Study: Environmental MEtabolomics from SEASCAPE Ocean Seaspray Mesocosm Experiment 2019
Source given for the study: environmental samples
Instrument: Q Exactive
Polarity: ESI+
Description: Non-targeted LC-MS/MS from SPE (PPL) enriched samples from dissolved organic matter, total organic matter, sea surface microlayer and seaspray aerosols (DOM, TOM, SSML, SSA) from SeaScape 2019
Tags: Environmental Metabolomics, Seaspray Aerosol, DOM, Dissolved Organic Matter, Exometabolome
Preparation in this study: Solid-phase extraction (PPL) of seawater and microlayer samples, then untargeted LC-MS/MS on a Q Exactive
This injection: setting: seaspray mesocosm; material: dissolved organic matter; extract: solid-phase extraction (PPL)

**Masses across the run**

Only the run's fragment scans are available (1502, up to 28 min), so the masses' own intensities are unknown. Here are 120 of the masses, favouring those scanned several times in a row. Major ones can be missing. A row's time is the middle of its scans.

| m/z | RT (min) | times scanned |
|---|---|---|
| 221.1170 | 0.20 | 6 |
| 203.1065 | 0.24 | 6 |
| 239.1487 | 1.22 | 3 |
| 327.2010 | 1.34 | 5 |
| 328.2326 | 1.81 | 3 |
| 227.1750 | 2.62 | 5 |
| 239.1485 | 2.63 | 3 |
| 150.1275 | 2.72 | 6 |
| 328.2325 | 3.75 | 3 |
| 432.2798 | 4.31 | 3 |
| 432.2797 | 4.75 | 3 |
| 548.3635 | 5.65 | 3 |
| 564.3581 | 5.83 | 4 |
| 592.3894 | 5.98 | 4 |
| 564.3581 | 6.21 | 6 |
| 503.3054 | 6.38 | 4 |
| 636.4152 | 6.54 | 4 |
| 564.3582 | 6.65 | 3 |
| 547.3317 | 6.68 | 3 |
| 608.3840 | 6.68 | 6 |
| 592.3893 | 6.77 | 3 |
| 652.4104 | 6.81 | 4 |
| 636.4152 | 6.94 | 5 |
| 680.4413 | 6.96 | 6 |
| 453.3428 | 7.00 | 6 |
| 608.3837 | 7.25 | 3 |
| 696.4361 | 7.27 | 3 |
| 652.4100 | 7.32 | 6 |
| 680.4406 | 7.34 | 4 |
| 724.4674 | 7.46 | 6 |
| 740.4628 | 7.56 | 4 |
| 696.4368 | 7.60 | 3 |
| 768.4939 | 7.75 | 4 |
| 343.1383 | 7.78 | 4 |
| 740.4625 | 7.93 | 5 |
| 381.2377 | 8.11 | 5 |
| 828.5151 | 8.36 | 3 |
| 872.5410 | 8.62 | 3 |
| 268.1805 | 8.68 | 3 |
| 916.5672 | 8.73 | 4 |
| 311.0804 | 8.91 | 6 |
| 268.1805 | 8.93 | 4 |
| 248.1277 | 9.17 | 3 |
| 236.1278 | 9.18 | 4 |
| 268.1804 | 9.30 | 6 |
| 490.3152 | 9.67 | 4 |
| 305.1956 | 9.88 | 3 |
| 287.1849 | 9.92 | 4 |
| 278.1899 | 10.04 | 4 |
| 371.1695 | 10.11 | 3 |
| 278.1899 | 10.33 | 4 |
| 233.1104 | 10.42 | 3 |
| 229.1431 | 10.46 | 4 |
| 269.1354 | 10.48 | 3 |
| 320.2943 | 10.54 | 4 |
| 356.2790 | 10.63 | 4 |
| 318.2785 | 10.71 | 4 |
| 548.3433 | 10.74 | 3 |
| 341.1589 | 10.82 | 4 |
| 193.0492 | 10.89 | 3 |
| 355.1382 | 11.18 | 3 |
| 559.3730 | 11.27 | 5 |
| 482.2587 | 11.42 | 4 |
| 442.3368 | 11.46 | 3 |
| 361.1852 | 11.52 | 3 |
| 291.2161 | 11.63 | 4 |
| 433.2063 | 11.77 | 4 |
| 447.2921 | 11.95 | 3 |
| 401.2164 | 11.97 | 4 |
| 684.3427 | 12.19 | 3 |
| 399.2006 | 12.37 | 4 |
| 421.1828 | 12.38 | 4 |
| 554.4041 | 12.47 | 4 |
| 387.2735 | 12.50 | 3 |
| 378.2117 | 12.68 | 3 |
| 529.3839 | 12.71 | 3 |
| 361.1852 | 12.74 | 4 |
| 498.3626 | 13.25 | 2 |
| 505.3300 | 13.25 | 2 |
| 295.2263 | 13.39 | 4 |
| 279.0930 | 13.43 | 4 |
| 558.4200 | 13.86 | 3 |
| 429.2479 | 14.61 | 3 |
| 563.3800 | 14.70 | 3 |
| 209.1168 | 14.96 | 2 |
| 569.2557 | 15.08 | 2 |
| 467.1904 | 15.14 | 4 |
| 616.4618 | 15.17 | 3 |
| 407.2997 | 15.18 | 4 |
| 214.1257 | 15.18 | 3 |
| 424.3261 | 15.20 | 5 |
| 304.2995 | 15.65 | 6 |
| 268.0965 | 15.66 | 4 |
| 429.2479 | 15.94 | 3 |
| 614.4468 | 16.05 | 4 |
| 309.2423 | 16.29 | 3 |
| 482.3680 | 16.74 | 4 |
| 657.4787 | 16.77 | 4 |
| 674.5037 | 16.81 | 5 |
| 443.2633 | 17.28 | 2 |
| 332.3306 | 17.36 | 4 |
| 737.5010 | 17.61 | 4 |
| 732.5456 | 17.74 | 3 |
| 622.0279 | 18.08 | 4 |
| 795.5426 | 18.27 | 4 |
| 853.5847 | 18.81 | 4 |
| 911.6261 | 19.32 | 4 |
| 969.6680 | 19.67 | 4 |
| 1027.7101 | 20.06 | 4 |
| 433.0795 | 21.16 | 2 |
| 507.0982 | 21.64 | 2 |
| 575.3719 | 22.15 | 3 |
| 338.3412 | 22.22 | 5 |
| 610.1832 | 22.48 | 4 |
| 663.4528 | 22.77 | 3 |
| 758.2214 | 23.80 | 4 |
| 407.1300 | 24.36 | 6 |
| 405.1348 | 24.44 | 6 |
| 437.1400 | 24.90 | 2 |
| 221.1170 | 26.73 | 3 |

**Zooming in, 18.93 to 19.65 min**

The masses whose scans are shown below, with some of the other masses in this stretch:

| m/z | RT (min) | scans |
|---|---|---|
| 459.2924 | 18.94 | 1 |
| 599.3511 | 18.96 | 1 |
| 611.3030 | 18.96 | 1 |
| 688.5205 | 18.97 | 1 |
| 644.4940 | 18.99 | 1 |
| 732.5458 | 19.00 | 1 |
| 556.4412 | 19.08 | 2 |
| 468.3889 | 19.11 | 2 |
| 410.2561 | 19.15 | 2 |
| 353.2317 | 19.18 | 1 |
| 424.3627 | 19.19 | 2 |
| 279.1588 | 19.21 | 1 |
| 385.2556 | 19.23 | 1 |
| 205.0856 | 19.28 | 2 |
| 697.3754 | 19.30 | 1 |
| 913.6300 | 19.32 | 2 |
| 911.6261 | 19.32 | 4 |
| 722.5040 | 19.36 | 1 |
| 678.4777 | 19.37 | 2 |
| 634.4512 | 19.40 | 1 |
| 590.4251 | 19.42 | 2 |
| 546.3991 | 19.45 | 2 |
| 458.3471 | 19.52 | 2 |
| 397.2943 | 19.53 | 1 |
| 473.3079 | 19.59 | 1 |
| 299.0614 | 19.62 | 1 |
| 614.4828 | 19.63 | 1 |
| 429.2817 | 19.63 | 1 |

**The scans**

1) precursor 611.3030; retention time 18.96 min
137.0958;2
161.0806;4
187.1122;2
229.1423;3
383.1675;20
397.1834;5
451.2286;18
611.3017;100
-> Ion C29H48NaO12+, likely [M+Na]+ of C29H48O12; structure open. This scan alone may not settle the call. Confidence 0.82.
Peak assignments:
137.0958 C9H13O+
161.0806 C7H13O4+
187.1122 C13H15O+
229.1423 C12H21O4+
383.1675 C17H28NaO8+
397.1834 C18H30NaO8+
451.2286 C22H36NaO8+
611.3017 C29H48NaO12+ precursor

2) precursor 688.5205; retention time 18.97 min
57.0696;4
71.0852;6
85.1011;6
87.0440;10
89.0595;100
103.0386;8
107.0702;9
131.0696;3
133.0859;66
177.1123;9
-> Ion C34H74NO12+, likely [M+NH4]+ of C34H70O12; structure open. Confidence 0.85. Likely class: Organooxygen compounds.
Peak assignments:
71.0852 C5H11+
85.1011 C6H13+
87.0440 C4H7O2+
89.0595 C4H9O2+
103.0386 C4H7O3+
107.0702 C4H11O3+
133.0859 C6H13O3+
177.1123 C8H17O4+
Ranked candidates for C34H70O12 [M+NH4]+:
CCCCCCCCCCCCOCCOCCOCCOCCOCCOCCOCCOCCOCCOCCOCCO: 0.36
CCCCCCCCCCC(C)OCCOCCOCCOCCOCCOCCOCCOCCOCCOCCOCCO (in silico): 0.04
something else: 0.60

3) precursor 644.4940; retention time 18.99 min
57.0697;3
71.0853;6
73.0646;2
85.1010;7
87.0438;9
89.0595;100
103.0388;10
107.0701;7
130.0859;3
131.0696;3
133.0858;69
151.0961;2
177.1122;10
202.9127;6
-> Ion C32H70NO11+, likely [M+NH4]+ of C32H66O11; structure open. Confidence 0.86. Likely class: Organooxygen compounds.
Peak assignments:
71.0853 C5H11+
85.1010 C6H13+
87.0438 C4H7O2+
89.0595 C4H9O2+
103.0388 C4H7O3+
107.0701 C4H11O3+
133.0858 C6H13O3+
177.1122 C8H17O4+
Ranked candidates for C32H66O11 [M+NH4]+:
CCCCCCCCCCCCOCCOCCOCCOCCOCCOCCOCCOCCOCCOCCO: 0.37
CC(C)CC(C)CC(CC(C)C)OCCOCCOCCOCCOCCOCCOCCOCCOCCOCCO: 0.06
CCCCCCCCCCC(C)OCCOCCOCCOCCOCCOCCOCCOCCOCCOCCO (in silico): 0.04
something else: 0.53

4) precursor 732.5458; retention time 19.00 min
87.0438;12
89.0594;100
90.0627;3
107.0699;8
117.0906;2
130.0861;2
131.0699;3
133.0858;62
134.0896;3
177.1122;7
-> [M+NH4]+ of C36H74O13; a weak lead is CCCCCCCCCCCCOCCOCCOCCOCCOCCOCCOCCOCCOCCOCCOCCOCCO or something close to it. Confidence 0.53. Likely class: Organooxygen compounds.
Peak assignments:
87.0438 C4H7O2+
89.0594 C4H9O2+
107.0699 C4H11O3+
133.0858 C6H13O3+
177.1122 C8H17O4+

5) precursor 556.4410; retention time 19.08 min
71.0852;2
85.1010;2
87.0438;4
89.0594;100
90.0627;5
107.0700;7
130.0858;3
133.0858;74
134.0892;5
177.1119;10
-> [M+NH4]+ of C28H58O9; probably Octaethylene glycol monododecyl ether, CCCCCCCCCCCCOCCOCCOCCOCCOCCOCCOCCOCCO or a near isomer. Confidence 0.71. Likely class: Organooxygen compounds.
Peak assignments:
87.0438 C4H7O2+
89.0594 C4H9O2+
107.0700 C4H11O3+
133.0858 C6H13O3+
177.1119 C8H17O4+

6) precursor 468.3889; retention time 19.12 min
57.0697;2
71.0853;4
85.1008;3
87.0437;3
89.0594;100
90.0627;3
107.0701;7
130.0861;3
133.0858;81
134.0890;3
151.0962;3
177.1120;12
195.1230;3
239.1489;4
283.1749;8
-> Ion C24H54NO7+, likely [M+NH4]+ of C24H50O7; structure open. Confidence 0.83.
Peak assignments:
107.0701 C4H11O3+
239.1489 C10H23O6+
283.1749 C12H27O7+
Ranked candidates for C24H50O7 [M+NH4]+:
Hexaethylene glycol monododecyl ether, CCCCCCCCCCCCOCCOCCOCCOCCOCCOCCO: 0.38
CCCCCCCCCCC(C)OCCOCCOCCOCCOCCOCCO (in silico): 0.05
something else: 0.57

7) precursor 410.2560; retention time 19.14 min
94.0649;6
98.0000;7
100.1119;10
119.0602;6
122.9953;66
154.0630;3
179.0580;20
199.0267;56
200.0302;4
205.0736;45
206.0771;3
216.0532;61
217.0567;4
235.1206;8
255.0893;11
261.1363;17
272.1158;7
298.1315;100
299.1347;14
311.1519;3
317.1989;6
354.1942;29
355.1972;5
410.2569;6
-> Tentative composition C21H37N3O3P+. Confidence 0.59.
Peak assignments:
94.0649 C6H8N+
100.1119 C6H14N+
119.0602 C7H7N2+
179.0580 C5H12N2O3P+
199.0267 C7H8N2O3P+
205.0736 C7H14N2O3P+
216.0532 C7H11N3O3P+
235.1206 C9H20N2O3P+
255.0893 C11H16N2O3P+
261.1363 C11H22N2O3P+
272.1158 C11H19N3O3P+
298.1315 C13H21N3O3P+
317.1989 C15H30N2O3P+ (loss of C6H7N)
354.1942 C17H29N3O3P+ (loss of C4H8)
410.2569 C21H37N3O3P+ precursor

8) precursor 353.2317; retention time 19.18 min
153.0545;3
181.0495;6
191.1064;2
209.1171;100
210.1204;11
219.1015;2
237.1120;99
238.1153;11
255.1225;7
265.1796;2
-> Ion C20H33O5+, likely [M+H]+ of C20H32O5; structure open. Confidence 0.83.
Peak assignments:
181.0495 C9H9O4+
209.1171 C12H17O3+
237.1120 C13H17O4+
255.1225 C13H19O5+ (loss of C7H14)

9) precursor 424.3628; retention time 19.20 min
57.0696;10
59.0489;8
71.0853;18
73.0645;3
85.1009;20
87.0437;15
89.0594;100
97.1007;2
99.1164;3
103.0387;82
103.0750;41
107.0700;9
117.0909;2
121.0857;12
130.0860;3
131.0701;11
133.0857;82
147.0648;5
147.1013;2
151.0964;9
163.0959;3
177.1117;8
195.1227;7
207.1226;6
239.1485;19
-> [M+NH4]+ of C22H46O6; a weak lead is Laureth-5, CCCCCCCCCCCCOCCOCCOCCOCCOCCO or something close to it. Confidence 0.61.
Peak assignments:
57.0696 C4H9+
59.0489 C3H7O+
71.0853 C5H11+
85.1009 C6H13+
87.0437 C4H7O2+
103.0387 C4H7O3+
103.0750 C5H11O2+
107.0700 C4H11O3+
121.0857 C5H13O3+
131.0701 C6H11O3+
147.0648 C6H11O4+
151.0964 C6H15O4+
195.1227 C8H19O5+
207.1226 C9H19O5+
239.1485 C10H23O6+

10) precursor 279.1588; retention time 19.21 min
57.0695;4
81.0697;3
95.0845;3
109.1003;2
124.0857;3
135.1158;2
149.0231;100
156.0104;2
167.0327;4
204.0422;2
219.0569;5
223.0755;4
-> [M+H]+ of C16H22O4; probably Dibutyl phthalate, CCCCOC(=O)c1ccccc1C(=O)OCCCC or a near isomer. Confidence 0.80.
Peak assignments:
57.0695 C4H9+
149.0231 C8H5O3+

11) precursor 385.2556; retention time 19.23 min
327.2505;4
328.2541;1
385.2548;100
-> [M+Na]+ of C19H38O6; a weak lead is 2-[2-[2-(2-undecoxyethoxy)ethoxy]ethoxy]acetic acid, CCCCCCCCCCCOCCOCCOCCOCC(=O)O or something close to it. Confidence 0.53.
Peak assignments:
327.2505 C17H36NaO4+ (loss of C2H2O2)
385.2548 C19H38NaO6+ precursor

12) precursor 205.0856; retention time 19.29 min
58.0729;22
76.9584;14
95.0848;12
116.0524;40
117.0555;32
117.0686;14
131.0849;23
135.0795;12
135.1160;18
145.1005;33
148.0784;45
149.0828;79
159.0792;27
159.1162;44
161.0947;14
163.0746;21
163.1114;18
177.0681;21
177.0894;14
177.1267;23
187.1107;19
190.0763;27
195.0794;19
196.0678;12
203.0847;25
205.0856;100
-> Tentative composition C12H13O3+.

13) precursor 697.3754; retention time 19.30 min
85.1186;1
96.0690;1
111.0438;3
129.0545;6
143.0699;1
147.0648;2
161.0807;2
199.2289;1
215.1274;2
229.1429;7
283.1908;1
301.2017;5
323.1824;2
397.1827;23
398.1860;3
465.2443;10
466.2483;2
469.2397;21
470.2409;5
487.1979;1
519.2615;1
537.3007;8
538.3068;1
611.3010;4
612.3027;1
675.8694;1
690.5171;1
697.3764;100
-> Tentative composition C34H58NaO13+. Confidence 0.59.
Peak assignments:
111.0438 C6H7O2+
129.0545 C6H9O3+
143.0699 C7H11O3+
147.0648 C6H11O4+
161.0807 C7H13O4+
215.1274 C11H19O4+
229.1429 C12H21O4+
283.1908 C16H27O4+
323.1824 C16H28NaO5+
397.1827 C18H30NaO8+
465.2443 C23H38NaO8+
469.2397 C22H38NaO9+
611.3010 C29H48NaO12+ (loss of C5H10O)
697.3764 C34H58NaO13+ precursor

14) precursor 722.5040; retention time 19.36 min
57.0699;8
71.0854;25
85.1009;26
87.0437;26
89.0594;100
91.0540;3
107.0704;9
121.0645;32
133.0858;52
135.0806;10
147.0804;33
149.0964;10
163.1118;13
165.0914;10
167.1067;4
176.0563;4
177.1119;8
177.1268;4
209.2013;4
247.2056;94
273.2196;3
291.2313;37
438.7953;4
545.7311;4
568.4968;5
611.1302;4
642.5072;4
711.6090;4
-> [M+NH4]+ of C37H68O12; a weak lead is CCCCCCCCCc1ccc(OCCOCCOCCOCCOCCOCCOCCOCCOCCOCCOCCO)cc1 or something close to it. Confidence 0.52.
Peak assignments:
57.0699 C4H9+
71.0854 C5H11+
85.1009 C6H13+
87.0437 C4H7O2+
89.0594 C4H9O2+
107.0704 C4H11O3+
121.0645 C8H9O+
133.0858 C6H13O3+
135.0806 C9H11O+
147.0804 C10H11O+
149.0964 C10H13O+
163.1118 C11H15O+
165.0914 C10H13O2+
177.1119 C8H17O4+
177.1268 C12H17O+
247.2056 C17H27O+
291.2313 C19H31O2+
Ranked candidates for C37H68O12 [M+NH4]+:
CCCCCCCCCc1ccc(OCCOCCOCCOCCOCCOCCOCCOCCOCCOCCOCCO)cc1: 0.37
CCCCCCC(C)(C)c1ccc(OCCOCCOCCOCCOCCOCCOCCOCCOCCOCCOCCO)cc1: 0.11
CCC(C)CCC(CC)c1ccc(OCCOCCOCCOCCOCCOCCOCCOCCOCCOCCOCCO)cc1: 0.06
something else: 0.46

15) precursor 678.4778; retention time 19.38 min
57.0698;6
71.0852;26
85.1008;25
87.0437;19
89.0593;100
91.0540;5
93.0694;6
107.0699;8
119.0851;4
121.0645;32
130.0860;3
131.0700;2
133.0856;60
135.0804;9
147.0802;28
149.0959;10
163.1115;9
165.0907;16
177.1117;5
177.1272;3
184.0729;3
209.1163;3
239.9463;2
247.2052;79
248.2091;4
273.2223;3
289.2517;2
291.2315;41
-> [M+NH4]+ of C35H64O11; a weak lead is CCCCCCCCCc1ccc(OCCOCCOCCOCCOCCOCCOCCOCCOCCOCCO)cc1 or something close to it. Confidence 0.52.
Peak assignments:
57.0698 C4H9+
71.0852 C5H11+
85.1008 C6H13+
87.0437 C4H7O2+
89.0593 C4H9O2+
91.0540 C7H7+
93.0694 C7H9+
107.0699 C4H11O3+
121.0645 C8H9O+
133.0856 C6H13O3+
135.0804 C9H11O+
147.0802 C10H11O+
149.0959 C10H13O+
163.1115 C11H15O+
165.0907 C10H13O2+
177.1117 C8H17O4+
247.2052 C17H27O+
291.2315 C19H31O2+
Ranked candidates for C35H64O11 [M+NH4]+:
CCCCCCCCCc1ccc(OCCOCCOCCOCCOCCOCCOCCOCCOCCOCCO)cc1: 0.17
CCCCCCC(C)(C)c1ccc(OCCOCCOCCOCCOCCOCCOCCOCCOCCOCCO)cc1: 0.14
CC(C)CC(C)CC(C)c1ccc(OCCOCCOCCOCCOCCOCCOCCOCCOCCOCCO)cc1: 0.06
something else: 0.63

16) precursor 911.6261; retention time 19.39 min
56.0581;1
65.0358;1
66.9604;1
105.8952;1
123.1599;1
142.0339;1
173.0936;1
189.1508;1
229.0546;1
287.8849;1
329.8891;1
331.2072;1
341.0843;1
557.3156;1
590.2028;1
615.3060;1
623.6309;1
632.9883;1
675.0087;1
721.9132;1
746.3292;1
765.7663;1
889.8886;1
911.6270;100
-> Tentative composition C45H92NaO16+. Another ion of the same compound would help confirm this.

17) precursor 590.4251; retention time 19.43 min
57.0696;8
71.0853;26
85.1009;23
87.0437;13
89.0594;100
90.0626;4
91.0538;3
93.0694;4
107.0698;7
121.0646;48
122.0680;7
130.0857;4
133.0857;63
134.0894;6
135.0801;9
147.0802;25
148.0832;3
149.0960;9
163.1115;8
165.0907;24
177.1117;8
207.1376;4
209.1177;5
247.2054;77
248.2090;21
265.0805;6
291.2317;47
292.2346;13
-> [M+NH4]+ of C31H56O9; a weak lead is CCCCCCCCCc1ccc(OCCOCCOCCOCCOCCOCCOCCOCCO)cc1 or something close to it. Confidence 0.52.
Peak assignments:
57.0696 C4H9+
71.0853 C5H11+
85.1009 C6H13+
87.0437 C4H7O2+
93.0694 C7H9+
107.0698 C4H11O3+
121.0646 C8H9O+
135.0801 C9H11O+
147.0802 C10H11O+
149.0960 C10H13O+
163.1115 C11H15O+
165.0907 C10H13O2+
209.1177 C12H17O3+
247.2054 C17H27O+
291.2317 C19H31O2+
Ranked candidates for C31H56O9 [M+NH4]+:
CCCCCCCCCc1ccc(OCCOCCOCCOCCOCCOCCOCCOCCO)cc1: 0.30
CCCCCCC(C)(C)c1ccc(OCCOCCOCCOCCOCCOCCOCCOCCO)cc1: 0.20
something else: 0.50

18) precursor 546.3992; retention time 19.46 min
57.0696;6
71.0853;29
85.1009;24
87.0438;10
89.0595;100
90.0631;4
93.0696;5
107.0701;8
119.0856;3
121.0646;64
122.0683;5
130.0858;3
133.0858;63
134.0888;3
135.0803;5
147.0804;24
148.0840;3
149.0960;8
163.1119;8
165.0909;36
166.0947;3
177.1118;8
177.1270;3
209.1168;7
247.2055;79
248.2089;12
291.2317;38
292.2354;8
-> [M+NH4]+ of C29H52O8; a weak lead is CCCCCCCCCc1ccc(OCCOCCOCCOCCOCCOCCOCCO)cc1 or something close to it. Confidence 0.52.
Peak assignments:
57.0696 C4H9+
71.0853 C5H11+
85.1009 C6H13+
87.0438 C4H7O2+
93.0696 C7H9+
107.0701 C4H11O3+
121.0646 C8H9O+
135.0803 C9H11O+
147.0804 C10H11O+
149.0960 C10H13O+
163.1119 C11H15O+
165.0909 C10H13O2+
209.1168 C12H17O3+
247.2055 C17H27O+
291.2317 C19H31O2+
Ranked candidates for C29H52O8 [M+NH4]+:
CCCCCCCCCc1ccc(OCCOCCOCCOCCOCCOCCOCCO)cc1: 0.22
CCCCCCC(C)(C)c1ccc(OCCOCCOCCOCCOCCOCCOCCO)cc1: 0.18
something else: 0.60

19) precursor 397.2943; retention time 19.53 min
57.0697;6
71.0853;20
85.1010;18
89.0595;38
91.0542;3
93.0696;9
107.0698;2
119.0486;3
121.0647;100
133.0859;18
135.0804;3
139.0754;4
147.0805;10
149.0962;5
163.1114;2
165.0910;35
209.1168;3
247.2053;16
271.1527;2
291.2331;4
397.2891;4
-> Ion C23H41O5+, likely [M+H]+ of C23H40O5; structure open. Confidence 0.98.
Peak assignments:
57.0697 C4H9+
71.0853 C5H11+
85.1010 C6H13+
93.0696 C7H9+
121.0647 C8H9O+
147.0805 C10H11O+
149.0962 C10H13O+
165.0910 C10H13O2+
247.2053 C17H27O+
Ranked candidates for C23H40O5 [M+H]+:
CCCCCCC(C)(C)c1ccc(OCCOCCOCCOCCO)cc1: 0.17
nonoxynol 4, CCCCCCCCCc1ccc(OCCOCCOCCOCCO)cc1: 0.15
something else: 0.68

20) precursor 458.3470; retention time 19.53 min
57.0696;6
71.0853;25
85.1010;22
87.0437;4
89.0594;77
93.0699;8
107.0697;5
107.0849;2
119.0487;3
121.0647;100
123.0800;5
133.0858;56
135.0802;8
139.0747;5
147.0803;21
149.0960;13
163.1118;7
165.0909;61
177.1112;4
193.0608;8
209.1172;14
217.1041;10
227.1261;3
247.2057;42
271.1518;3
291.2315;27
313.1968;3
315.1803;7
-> [M+NH4]+ of C25H44O6; a weak lead is CCCCCCCCCc1ccc(OCCOCCOCCOCCOCCO)cc1 or something close to it. Confidence 0.51.
Peak assignments:
57.0696 C4H9+
71.0853 C5H11+
85.1010 C6H13+
93.0699 C7H9+
107.0697 C4H11O3+
121.0647 C8H9O+
123.0800 C8H11O+
135.0802 C9H11O+
139.0747 C8H11O2+
147.0803 C10H11O+
149.0960 C10H13O+
163.1118 C11H15O+
165.0909 C10H13O2+
209.1172 C12H17O3+
247.2057 C17H27O+
315.1803 C16H27O6+
Ranked candidates for C25H44O6 [M+NH4]+:
CCCCCCCCCc1ccc(OCCOCCOCCOCCOCCO)cc1: 0.17
CCCCCCC(C)(C)c1ccc(OCCOCCOCCOCCOCCO)cc1: 0.13
something else: 0.70

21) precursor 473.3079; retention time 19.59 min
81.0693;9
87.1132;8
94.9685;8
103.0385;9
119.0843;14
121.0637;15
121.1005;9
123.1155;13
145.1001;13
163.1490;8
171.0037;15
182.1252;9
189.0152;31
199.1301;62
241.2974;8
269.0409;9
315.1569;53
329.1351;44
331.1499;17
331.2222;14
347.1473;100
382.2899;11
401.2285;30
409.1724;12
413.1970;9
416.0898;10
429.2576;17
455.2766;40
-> Composition C23H46NaO8+; not identified further. Another ion of the same compound would help confirm this.

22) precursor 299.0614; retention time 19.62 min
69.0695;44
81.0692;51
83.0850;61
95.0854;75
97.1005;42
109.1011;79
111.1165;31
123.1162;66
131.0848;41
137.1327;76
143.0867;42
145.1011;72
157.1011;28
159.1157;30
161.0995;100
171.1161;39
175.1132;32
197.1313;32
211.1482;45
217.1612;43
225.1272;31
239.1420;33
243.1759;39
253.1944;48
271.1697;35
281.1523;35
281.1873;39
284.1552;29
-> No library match. No formula scored well. Fragments with one fitting formula: 95.0854 C7H11+, 83.0850 C6H11+, 69.0695 C5H9+.

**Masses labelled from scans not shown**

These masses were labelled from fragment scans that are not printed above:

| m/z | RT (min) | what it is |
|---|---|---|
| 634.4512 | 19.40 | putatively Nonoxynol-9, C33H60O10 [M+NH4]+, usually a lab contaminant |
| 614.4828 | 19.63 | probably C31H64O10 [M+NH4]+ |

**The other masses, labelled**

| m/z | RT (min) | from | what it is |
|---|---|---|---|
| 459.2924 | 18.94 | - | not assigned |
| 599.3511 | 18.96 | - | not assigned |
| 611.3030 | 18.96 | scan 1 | probably C29H48O12 [M+Na]+ |
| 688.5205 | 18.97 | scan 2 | probably C34H70O12 [M+NH4]+ |
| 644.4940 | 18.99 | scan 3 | probably C32H66O11 [M+NH4]+ |
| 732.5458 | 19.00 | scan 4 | tentatively CCCCCCCCCCCCOCCOCCOCCOCCOCCOCCOCCOCCOCCOCCOCCOCCO or an isomer, C36H74O13 [M+NH4]+, usually a lab contaminant |
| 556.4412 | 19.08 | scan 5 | likely Octaethylene glycol monododecyl ether or an isomer, C28H58O9 [M+NH4]+, usually a lab contaminant |
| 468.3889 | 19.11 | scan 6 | probably C24H50O7 [M+NH4]+ |
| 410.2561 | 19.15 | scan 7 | tentatively C21H37N3O3P+ |
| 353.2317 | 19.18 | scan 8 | probably C20H32O5 [M+H]+ |
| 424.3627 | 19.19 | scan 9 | tentatively Laureth-5 or an isomer, C22H46O6 [M+NH4]+, usually a lab contaminant |
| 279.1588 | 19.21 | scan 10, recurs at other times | likely Dibutyl phthalate or an isomer, C16H22O4 [M+H]+, usually a lab contaminant (perhaps background, or a peak's tail) |
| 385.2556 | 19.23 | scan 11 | tentatively 2-[2-[2-(2-undecoxyethoxy)ethoxy]ethoxy]acetic acid or an isomer, C19H38O6 [M+Na]+, usually a lab contaminant |
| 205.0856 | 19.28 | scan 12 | tentatively C12H13O3+ |
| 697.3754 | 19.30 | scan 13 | tentatively C34H58NaO13+ |
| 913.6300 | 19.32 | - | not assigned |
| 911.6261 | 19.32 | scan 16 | tentatively C45H92NaO16+ |
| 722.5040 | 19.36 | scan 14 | tentatively CCCCCCCCCc1ccc(OCCOCCOCCOCCOCCOCCOCCOCCOCCOCCOCCO)cc1 or an isomer, C37H68O12 [M+NH4]+, usually a lab contaminant |
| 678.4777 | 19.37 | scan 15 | tentatively CCCCCCCCCc1ccc(OCCOCCOCCOCCOCCOCCOCCOCCOCCOCCO)cc1 or an isomer, C35H64O11 [M+NH4]+, usually a lab contaminant |
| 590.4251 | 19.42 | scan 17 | tentatively CCCCCCCCCc1ccc(OCCOCCOCCOCCOCCOCCOCCOCCO)cc1 or an isomer, C31H56O9 [M+NH4]+, usually a lab contaminant |
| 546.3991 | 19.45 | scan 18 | tentatively CCCCCCCCCc1ccc(OCCOCCOCCOCCOCCOCCOCCO)cc1 or an isomer, C29H52O8 [M+NH4]+, usually a lab contaminant |
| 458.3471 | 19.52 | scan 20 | tentatively CCCCCCCCCc1ccc(OCCOCCOCCOCCOCCO)cc1 or an isomer, C25H44O6 [M+NH4]+, usually a lab contaminant |
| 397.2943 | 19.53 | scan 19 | probably C23H40O5 [M+H]+ |
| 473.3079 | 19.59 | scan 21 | probably C23H46NaO8+ |
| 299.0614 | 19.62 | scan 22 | not assigned |
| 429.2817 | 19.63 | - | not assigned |